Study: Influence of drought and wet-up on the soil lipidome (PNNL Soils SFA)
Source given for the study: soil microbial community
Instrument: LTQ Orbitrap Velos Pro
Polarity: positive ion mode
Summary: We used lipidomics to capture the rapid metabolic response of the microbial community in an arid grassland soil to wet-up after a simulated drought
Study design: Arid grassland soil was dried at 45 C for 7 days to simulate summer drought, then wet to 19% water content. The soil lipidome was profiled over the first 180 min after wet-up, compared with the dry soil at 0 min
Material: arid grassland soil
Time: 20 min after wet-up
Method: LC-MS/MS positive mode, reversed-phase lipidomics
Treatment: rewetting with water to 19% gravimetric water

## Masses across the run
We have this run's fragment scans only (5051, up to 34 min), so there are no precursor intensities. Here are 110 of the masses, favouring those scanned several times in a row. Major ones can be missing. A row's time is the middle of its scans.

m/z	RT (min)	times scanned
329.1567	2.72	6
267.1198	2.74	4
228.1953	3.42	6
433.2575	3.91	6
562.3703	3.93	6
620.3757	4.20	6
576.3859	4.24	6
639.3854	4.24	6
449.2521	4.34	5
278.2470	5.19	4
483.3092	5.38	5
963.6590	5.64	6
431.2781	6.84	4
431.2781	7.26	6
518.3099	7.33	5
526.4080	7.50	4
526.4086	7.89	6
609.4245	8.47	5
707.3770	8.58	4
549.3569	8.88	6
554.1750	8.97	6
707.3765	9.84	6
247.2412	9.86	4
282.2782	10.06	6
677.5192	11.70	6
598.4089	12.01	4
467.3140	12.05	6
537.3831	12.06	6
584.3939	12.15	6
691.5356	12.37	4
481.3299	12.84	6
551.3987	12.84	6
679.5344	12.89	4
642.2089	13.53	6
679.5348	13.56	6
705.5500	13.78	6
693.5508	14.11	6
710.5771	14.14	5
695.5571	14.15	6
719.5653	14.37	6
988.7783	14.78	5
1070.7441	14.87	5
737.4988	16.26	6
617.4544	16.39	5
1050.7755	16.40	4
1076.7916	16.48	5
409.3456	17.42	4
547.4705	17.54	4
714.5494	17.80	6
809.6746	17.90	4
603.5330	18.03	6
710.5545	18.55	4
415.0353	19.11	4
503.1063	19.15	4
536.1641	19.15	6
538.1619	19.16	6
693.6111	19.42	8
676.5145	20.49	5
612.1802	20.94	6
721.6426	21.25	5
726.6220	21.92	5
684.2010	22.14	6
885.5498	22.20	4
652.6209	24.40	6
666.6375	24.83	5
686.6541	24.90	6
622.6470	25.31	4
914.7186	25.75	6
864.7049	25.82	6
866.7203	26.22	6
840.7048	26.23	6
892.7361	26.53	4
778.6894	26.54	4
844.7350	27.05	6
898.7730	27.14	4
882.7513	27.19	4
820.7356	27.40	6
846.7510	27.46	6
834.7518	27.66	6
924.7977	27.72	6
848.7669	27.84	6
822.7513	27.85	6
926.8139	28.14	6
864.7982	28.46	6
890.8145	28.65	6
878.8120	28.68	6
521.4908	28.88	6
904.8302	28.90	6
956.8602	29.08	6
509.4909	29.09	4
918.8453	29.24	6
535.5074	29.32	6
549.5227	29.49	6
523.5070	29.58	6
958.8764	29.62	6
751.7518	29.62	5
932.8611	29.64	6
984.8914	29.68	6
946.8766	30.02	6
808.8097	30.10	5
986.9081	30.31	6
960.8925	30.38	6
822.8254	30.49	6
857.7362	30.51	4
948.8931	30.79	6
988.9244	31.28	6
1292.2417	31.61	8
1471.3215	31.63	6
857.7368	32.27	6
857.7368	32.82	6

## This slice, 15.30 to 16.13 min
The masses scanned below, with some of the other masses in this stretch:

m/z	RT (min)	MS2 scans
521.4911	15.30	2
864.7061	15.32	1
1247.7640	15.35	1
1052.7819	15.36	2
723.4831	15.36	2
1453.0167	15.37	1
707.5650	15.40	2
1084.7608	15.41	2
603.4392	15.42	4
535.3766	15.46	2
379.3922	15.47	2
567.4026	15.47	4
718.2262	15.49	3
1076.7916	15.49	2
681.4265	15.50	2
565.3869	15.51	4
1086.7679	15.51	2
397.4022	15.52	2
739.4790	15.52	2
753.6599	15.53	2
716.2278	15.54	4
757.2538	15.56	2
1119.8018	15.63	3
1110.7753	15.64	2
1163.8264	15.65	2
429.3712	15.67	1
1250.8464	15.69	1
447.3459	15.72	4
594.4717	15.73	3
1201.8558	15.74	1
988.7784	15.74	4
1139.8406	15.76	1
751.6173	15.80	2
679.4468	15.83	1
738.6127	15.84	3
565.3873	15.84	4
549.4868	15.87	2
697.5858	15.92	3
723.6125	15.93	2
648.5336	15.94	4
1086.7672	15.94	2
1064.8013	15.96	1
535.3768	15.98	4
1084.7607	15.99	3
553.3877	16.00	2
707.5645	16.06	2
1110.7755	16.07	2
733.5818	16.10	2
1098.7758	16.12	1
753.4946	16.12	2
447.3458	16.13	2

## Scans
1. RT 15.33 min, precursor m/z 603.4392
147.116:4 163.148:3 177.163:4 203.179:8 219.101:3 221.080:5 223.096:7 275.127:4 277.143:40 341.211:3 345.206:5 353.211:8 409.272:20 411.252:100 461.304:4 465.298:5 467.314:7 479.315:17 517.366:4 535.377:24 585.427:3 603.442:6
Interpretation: Ion formula probably C40H59O4+. Estimated probability 0.51.
Peaks:
- 603.442: precursor
- 535.377: C35H51O4+ loss of C5H8
- 479.315: C31H43O4+
- 467.314: C30H43O4+
- 465.298: C30H41O4+
- 461.304: C31H41O3+
- 411.252: C26H35O4+
- 409.272: C27H37O3+
- 353.211: C23H29O3+
- 345.206: C21H29O4+
- 277.143: C16H21O4+
- 275.127: C16H19O4+
- 223.096: C12H15O4+
- 221.080: C12H13O4+
- 203.179: C15H23+
- 177.163: C13H21+

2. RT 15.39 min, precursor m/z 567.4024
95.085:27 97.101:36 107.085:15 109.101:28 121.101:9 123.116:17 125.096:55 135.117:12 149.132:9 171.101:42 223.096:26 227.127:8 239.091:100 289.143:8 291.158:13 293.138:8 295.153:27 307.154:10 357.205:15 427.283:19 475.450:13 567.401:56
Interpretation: C36H55O5+; most likely C36H54O5 as [M+H]+. No structure assigned. Estimated probability 0.78. Likely class: Prenol lipids.
Peaks:
- 567.401: precursor
- 427.283: C27H39O4+
- 357.205: C22H29O4+
- 307.154: C17H23O5+
- 295.153: C16H23O5+
- 293.138: C16H21O5+
- 291.158: C17H23O4+
- 289.143: C17H21O4+
- 239.091: C12H15O5+
- 227.127: C12H19O4+
- 223.096: C12H15O4+
- 171.101: C9H15O3+
- 149.132: C11H17+
- 135.117: C10H15+
- 125.096: C8H13O+
- 123.116: C9H15+
- 121.101: C9H13+
- 109.101: C8H13+
- 107.085: C8H11+
- 97.101: C7H13+
- 95.085: C7H11+

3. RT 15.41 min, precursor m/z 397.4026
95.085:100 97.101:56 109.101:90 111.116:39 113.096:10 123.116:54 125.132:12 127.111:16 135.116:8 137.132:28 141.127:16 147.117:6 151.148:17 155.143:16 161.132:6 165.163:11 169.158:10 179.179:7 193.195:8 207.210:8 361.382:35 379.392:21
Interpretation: C26H53O2+; most likely C26H52O2 as [M+H]+. No structure assigned. Estimated probability 0.77. Likely class: Fatty Acyls.
Peaks:
- 379.392: C26H51O+ loss of H2O
- 361.382: C26H49+ loss of 2 H2O
- 207.210: C15H27+
- 193.195: C14H25+
- 179.179: C13H23+
- 169.158: C11H21O+
- 165.163: C12H21+
- 155.143: C10H19O+
- 151.148: C11H19+
- 141.127: C9H17O+
- 137.132: C10H17+
- 135.116: C10H15+
- 127.111: C8H15O+
- 125.132: C9H17+
- 123.116: C9H15+
- 113.096: C7H13O+
- 111.116: C8H15+
- 109.101: C8H13+
- 97.101: C7H13+
- 95.085: C7H11+

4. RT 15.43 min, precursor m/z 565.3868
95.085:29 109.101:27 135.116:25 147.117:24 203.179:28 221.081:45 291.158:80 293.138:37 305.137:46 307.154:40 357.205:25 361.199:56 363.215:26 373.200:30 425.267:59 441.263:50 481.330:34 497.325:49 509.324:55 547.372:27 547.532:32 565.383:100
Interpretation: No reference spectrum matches. Formula candidates: C36H53O5+, score 0.88. Assuming C36H53O5+: assigned ions: 509.324 C32H45O5+, 497.325 C31H45O5+, 481.330 C31H45O4+, 441.263 C27H37O5+, 425.267 C27H37O4+, 373.200 C22H29O5+, 363.215 C21H31O5+, 361.199 C21H29O5+, 357.205 C22H29O4+, 307.154 C17H23O5+, 305.137 C17H21O5+, 293.138 C16H21O5+, 291.158 C17H23O4+, 221.081 C12H13O4+, 203.179 C15H23+, 147.117 C11H15+, 135.116 C10H15+, 109.101 C8H13+, 95.085 C7H11+. Precursor loses C4H8 to 509.324, C5H8 to 497.325.

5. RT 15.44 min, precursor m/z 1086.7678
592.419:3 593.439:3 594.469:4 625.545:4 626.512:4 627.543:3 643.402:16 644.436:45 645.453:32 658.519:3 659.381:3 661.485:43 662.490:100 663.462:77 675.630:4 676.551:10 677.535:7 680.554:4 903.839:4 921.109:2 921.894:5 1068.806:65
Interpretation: Ion formula probably C70H104NO8+. This ion alone may not settle the call. Estimated probability 0.69.
Peaks:
- 676.551: C41H74NO6+
- 662.490: C46H64NO2+
- 661.485: C46H63NO2+•
- 645.453: C45H59NO2+•
- 643.402: C44H53NO3+•

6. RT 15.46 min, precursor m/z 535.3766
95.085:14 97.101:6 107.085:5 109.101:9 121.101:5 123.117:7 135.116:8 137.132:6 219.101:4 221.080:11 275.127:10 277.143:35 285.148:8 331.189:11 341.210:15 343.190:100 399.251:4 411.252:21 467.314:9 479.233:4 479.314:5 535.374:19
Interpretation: Ion formula probably C35H51O4+. Estimated probability 0.76.
Peaks:
- 535.374: precursor
- 479.314: C31H43O4+ loss of C4H8
- 467.314: C30H43O4+ loss of C5H8
- 411.252: C26H35O4+
- 399.251: C25H35O4+
- 343.190: C21H27O4+
- 341.210: C22H29O3+
- 331.189: C20H27O4+
- 285.148: C18H21O3+
- 277.143: C16H21O4+
- 275.127: C16H19O4+
- 221.080: C12H13O4+
- 219.101: C13H15O3+
- 137.132: C10H17+
- 135.116: C10H15+
- 123.117: C9H15+
- 121.101: C9H13+
- 109.101: C8H13+
- 107.085: C8H11+
- 97.101: C7H13+
- 95.085: C7H11+

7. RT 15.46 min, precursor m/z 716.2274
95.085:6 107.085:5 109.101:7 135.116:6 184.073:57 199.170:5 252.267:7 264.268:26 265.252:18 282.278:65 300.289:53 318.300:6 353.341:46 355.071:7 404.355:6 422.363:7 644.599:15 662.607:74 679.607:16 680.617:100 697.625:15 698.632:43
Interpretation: Reads as siloxane background ion. This scan alone may not settle the call. Estimated probability 0.93.

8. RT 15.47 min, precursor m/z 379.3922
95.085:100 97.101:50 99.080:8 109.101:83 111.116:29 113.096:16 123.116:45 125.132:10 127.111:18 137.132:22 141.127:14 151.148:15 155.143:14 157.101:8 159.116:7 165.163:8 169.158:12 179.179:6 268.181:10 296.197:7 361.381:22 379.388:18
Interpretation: Appears at about the same time as scan 3, and the two masses fit one molecule, C26H52O2, as [M+H]+ there and [M+H-H2O]+ here. That would make the ion C26H51O+.
Peaks:
- 379.388: precursor
- 361.381: C26H49+ loss of H2O
- 179.179: C13H23+
- 169.158: C11H21O+
- 165.163: C12H21+
- 155.143: C10H19O+
- 151.148: C11H19+
- 141.127: C9H17O+
- 137.132: C10H17+
- 127.111: C8H15O+
- 125.132: C9H17+
- 123.116: C9H15+
- 113.096: C7H13O+
- 111.116: C8H15+
- 109.101: C8H13+
- 99.080: C6H11O+
- 97.101: C7H13+
- 95.085: C7H11+

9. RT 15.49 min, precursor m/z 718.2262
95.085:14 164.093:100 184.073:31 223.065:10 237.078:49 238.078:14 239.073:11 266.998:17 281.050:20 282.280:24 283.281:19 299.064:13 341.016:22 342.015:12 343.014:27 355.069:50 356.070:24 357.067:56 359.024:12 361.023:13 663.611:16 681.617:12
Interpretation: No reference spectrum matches. Formula: undetermined. Small ions: 164.093 C7H10N5+, 95.085 C7H11+.

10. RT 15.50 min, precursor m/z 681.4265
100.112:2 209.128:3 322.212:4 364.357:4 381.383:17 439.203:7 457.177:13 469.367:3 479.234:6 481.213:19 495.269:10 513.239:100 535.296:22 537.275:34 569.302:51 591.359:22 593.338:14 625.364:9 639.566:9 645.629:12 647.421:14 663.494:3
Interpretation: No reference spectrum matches. Formula candidates: C48H57O3+, score 0.20.

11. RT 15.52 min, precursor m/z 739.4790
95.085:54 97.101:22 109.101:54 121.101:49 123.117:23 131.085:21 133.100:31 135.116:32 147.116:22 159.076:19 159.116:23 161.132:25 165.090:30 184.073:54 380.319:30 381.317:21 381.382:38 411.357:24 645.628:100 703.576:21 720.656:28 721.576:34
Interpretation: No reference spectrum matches. Formula: undetermined. Small ions: 161.132 C12H17+, 159.116 C12H15+, 159.076 C6H11N2O3+, 147.116 C11H15+, 135.116 C10H15+, 133.100 C10H13+, 131.085 C10H11+, 123.117 C9H15+, 121.101 C9H13+, 109.101 C8H13+, 97.101 C7H13+, 95.085 C7H11+.

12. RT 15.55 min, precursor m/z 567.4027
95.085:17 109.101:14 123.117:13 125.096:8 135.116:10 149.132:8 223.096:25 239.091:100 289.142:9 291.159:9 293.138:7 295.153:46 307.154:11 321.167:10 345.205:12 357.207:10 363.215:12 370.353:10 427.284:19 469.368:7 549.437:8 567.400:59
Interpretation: [M+H]+ of C36H54O5; a weak lead is Furoadhyperforin B, CCC(C)C(=O)C12C(=O)C3=C(OC(C(C)(C)O)C3)C(CC=C(C)C)(CC(CC=C(C)C)C1(C)CCC=C(C)C)C2=O or something close to it. Estimated probability 0.52. Likely class: Prenol lipids.
Peaks:
- 567.400: precursor
- 469.368: C31H49O3+ loss of C5H6O2
- 427.284: C27H39O4+
- 363.215: C21H31O5+
- 345.205: C21H29O4+
- 307.154: C17H23O5+
- 295.153: C16H23O5+
- 293.138: C16H21O5+
- 291.159: C17H23O4+
- 289.142: C17H21O4+
- 239.091: C12H15O5+
- 223.096: C12H15O4+
- 149.132: C11H17+
- 135.116: C10H15+
- 125.096: C8H13O+
- 123.117: C9H15+
- 109.101: C8H13+
- 95.085: C7H11+

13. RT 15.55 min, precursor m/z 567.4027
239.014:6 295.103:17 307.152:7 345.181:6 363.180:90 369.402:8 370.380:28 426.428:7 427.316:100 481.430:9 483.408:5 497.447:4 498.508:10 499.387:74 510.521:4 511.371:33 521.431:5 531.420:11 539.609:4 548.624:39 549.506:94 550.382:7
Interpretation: Composition C36H55O5+; not identified further. This scan alone may not settle the call. Much of the strong signal is not assigned to this ion.

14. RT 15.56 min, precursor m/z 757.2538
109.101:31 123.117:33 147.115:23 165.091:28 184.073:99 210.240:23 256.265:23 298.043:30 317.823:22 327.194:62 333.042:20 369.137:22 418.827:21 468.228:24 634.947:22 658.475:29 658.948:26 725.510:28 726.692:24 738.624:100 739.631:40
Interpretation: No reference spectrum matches. Formula: undetermined. Small ions: 123.117 C9H15+, 109.101 C8H13+.

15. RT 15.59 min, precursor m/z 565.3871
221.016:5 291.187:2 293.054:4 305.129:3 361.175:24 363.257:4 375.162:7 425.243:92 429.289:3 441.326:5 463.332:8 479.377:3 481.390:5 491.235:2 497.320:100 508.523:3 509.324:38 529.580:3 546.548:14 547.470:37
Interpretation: Ion formula probably C36H53O5+. This scan alone may not settle the call. Much of the strong signal is not assigned to this ion.

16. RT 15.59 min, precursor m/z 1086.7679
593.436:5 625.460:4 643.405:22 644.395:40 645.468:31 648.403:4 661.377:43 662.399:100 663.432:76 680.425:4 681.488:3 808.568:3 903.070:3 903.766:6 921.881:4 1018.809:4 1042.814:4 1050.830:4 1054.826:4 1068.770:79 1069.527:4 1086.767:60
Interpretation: Ion formula probably C70H104NO8+. This ion alone may not settle the call.

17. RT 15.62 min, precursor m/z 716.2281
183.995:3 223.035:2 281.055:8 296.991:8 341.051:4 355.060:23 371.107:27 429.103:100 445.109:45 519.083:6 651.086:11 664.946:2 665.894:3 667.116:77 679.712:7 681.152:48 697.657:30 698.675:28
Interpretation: Reads as siloxane background ion. This scan alone may not settle the call. Estimated probability 0.93.

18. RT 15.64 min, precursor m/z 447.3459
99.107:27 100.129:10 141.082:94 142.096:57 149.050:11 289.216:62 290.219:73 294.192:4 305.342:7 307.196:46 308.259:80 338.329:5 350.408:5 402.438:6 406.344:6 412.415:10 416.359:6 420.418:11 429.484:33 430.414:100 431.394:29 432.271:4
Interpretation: Ion formula probably C28H47O4+. Much of the strong signal is not assigned to this ion.

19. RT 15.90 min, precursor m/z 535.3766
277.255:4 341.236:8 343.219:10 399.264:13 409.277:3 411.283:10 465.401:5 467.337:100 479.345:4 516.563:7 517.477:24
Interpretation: Ion formula probably C35H51O4+. This scan alone may not settle the call. Much of the strong signal is not assigned to this ion.

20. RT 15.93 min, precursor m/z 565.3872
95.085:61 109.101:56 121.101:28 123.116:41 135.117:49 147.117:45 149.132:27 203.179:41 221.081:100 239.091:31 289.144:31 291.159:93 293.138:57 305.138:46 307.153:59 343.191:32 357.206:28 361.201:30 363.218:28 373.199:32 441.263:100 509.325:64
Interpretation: C36H53O5+; most likely C36H52O5 as [M+H]+. No structure assigned. Estimated probability 0.88. Likely class: Prenol lipids.
Candidates for C36H52O5 [M+H]+, with the chance of each:
- CCC(C)C(=O)C12C(=O)C3=C(OC(C)(C)C4OC34)C(CC=C(C)C)(CC(CC=C(C)C)C1(C)CCC=C(C)C)C2=O (in silico): 0.11
- C=C(C)C=CCC1(C)C(CC=C(C)C)CC2(CC=C(C)C)C(=O)C3=C(OC(C(C)(C)O)C3)C1(C(=O)C(C)CC)C2=O (in silico): 0.03
- not listed: 0.86
Peaks:
- 509.325: C32H45O5+ loss of C4H8
- 441.263: C27H37O5+
- 373.199: C22H29O5+
- 361.201: C21H29O5+
- 357.206: C22H29O4+
- 307.153: C17H23O5+
- 305.138: C17H21O5+
- 293.138: C16H21O5+
- 291.159: C17H23O4+
- 289.144: C17H21O4+
- 239.091: C12H15O5+
- 221.081: C12H13O4+
- 203.179: C15H23+
- 149.132: C11H17+
- 147.117: C11H15+
- 135.117: C10H15+
- 123.116: C9H15+
- 121.101: C9H13+
- 109.101: C8H13+
- 95.085: C7H11+

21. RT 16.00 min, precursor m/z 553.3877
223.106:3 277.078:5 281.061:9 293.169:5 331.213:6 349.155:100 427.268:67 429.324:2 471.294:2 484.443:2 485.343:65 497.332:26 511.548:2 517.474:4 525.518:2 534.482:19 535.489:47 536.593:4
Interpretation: Ion formula probably C35H53O5+. This scan alone may not settle the call. Much of the strong signal is not assigned to this ion.

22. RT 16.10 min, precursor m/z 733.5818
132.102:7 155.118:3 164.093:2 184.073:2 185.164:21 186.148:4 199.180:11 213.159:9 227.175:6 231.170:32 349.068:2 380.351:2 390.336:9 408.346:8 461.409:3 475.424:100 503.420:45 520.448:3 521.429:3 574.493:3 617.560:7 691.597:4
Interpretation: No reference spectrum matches. Formula candidates: C40H82N2O7P+, score 0.63. If right, neutral C40H81N2O7P, [M+H]+. Assuming C40H82N2O7P+: fragments: 503.420 C29H60O4P+, 475.424 C28H60O3P+, 408.346 C25H46NO3+, 390.336 C25H44NO2+, 231.170 C11H23N2O3+, 227.175 C12H23N2O2+, 213.159 C11H21N2O2+, 199.180 C11H23N2O+, 185.164 C10H21N2O+, 132.102 C6H14NO2+.

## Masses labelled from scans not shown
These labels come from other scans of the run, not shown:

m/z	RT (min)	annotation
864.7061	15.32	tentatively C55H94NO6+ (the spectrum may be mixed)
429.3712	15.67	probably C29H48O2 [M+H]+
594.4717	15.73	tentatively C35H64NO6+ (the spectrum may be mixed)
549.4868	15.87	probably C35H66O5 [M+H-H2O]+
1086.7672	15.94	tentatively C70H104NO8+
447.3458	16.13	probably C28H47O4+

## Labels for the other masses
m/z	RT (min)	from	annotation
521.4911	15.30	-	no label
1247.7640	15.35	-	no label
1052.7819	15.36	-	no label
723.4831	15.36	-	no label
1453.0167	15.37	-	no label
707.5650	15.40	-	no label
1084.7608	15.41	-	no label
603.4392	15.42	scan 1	tentatively C40H59O4+
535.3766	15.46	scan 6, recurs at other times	tentatively C35H51O4+ (perhaps background, or a peak's tail)
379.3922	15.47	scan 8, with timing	probably [M+H-H2O]+ of the molecule that gives 397.4022 (C26H52O2)
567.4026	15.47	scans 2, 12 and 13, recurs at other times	tentatively Furoadhyperforin B or an isomer, C36H54O5 [M+H]+ (perhaps background, or a peak's tail)
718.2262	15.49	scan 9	no label
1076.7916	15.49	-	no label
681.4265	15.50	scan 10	no label
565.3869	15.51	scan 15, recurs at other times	tentatively C36H53O5+ (the spectrum may be mixed) (perhaps background, or a peak's tail)
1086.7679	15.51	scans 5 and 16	tentatively C70H104NO8+
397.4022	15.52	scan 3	probably C26H52O2 [M+H]+
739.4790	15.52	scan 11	no label
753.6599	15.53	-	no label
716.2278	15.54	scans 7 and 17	probably a siloxane background ion
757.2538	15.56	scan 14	no label
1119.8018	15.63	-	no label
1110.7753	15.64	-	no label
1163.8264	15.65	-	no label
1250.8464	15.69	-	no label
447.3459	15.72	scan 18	tentatively C28H47O4+ (the spectrum may be mixed)
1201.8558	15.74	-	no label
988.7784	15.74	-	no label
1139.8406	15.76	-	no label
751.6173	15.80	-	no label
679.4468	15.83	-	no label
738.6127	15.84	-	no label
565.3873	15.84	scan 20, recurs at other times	probably C36H52O5 [M+H]+ (perhaps background, or a peak's tail)
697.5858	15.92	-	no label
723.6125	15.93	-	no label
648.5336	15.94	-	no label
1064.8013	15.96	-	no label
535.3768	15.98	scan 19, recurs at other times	tentatively C35H51O4+ (the spectrum may be mixed) (perhaps background, or a peak's tail)
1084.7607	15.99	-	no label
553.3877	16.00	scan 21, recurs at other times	tentatively C35H53O5+ (the spectrum may be mixed) (perhaps background, or a peak's tail)
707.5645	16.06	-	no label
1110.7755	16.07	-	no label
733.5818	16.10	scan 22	no label
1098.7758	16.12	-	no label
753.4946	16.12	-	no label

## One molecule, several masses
- At 15.52 min, 2 masses probably come from one molecule, C26H52O2: 397.4022 [M+H]+ and 379.3922 [M+H-H2O]+.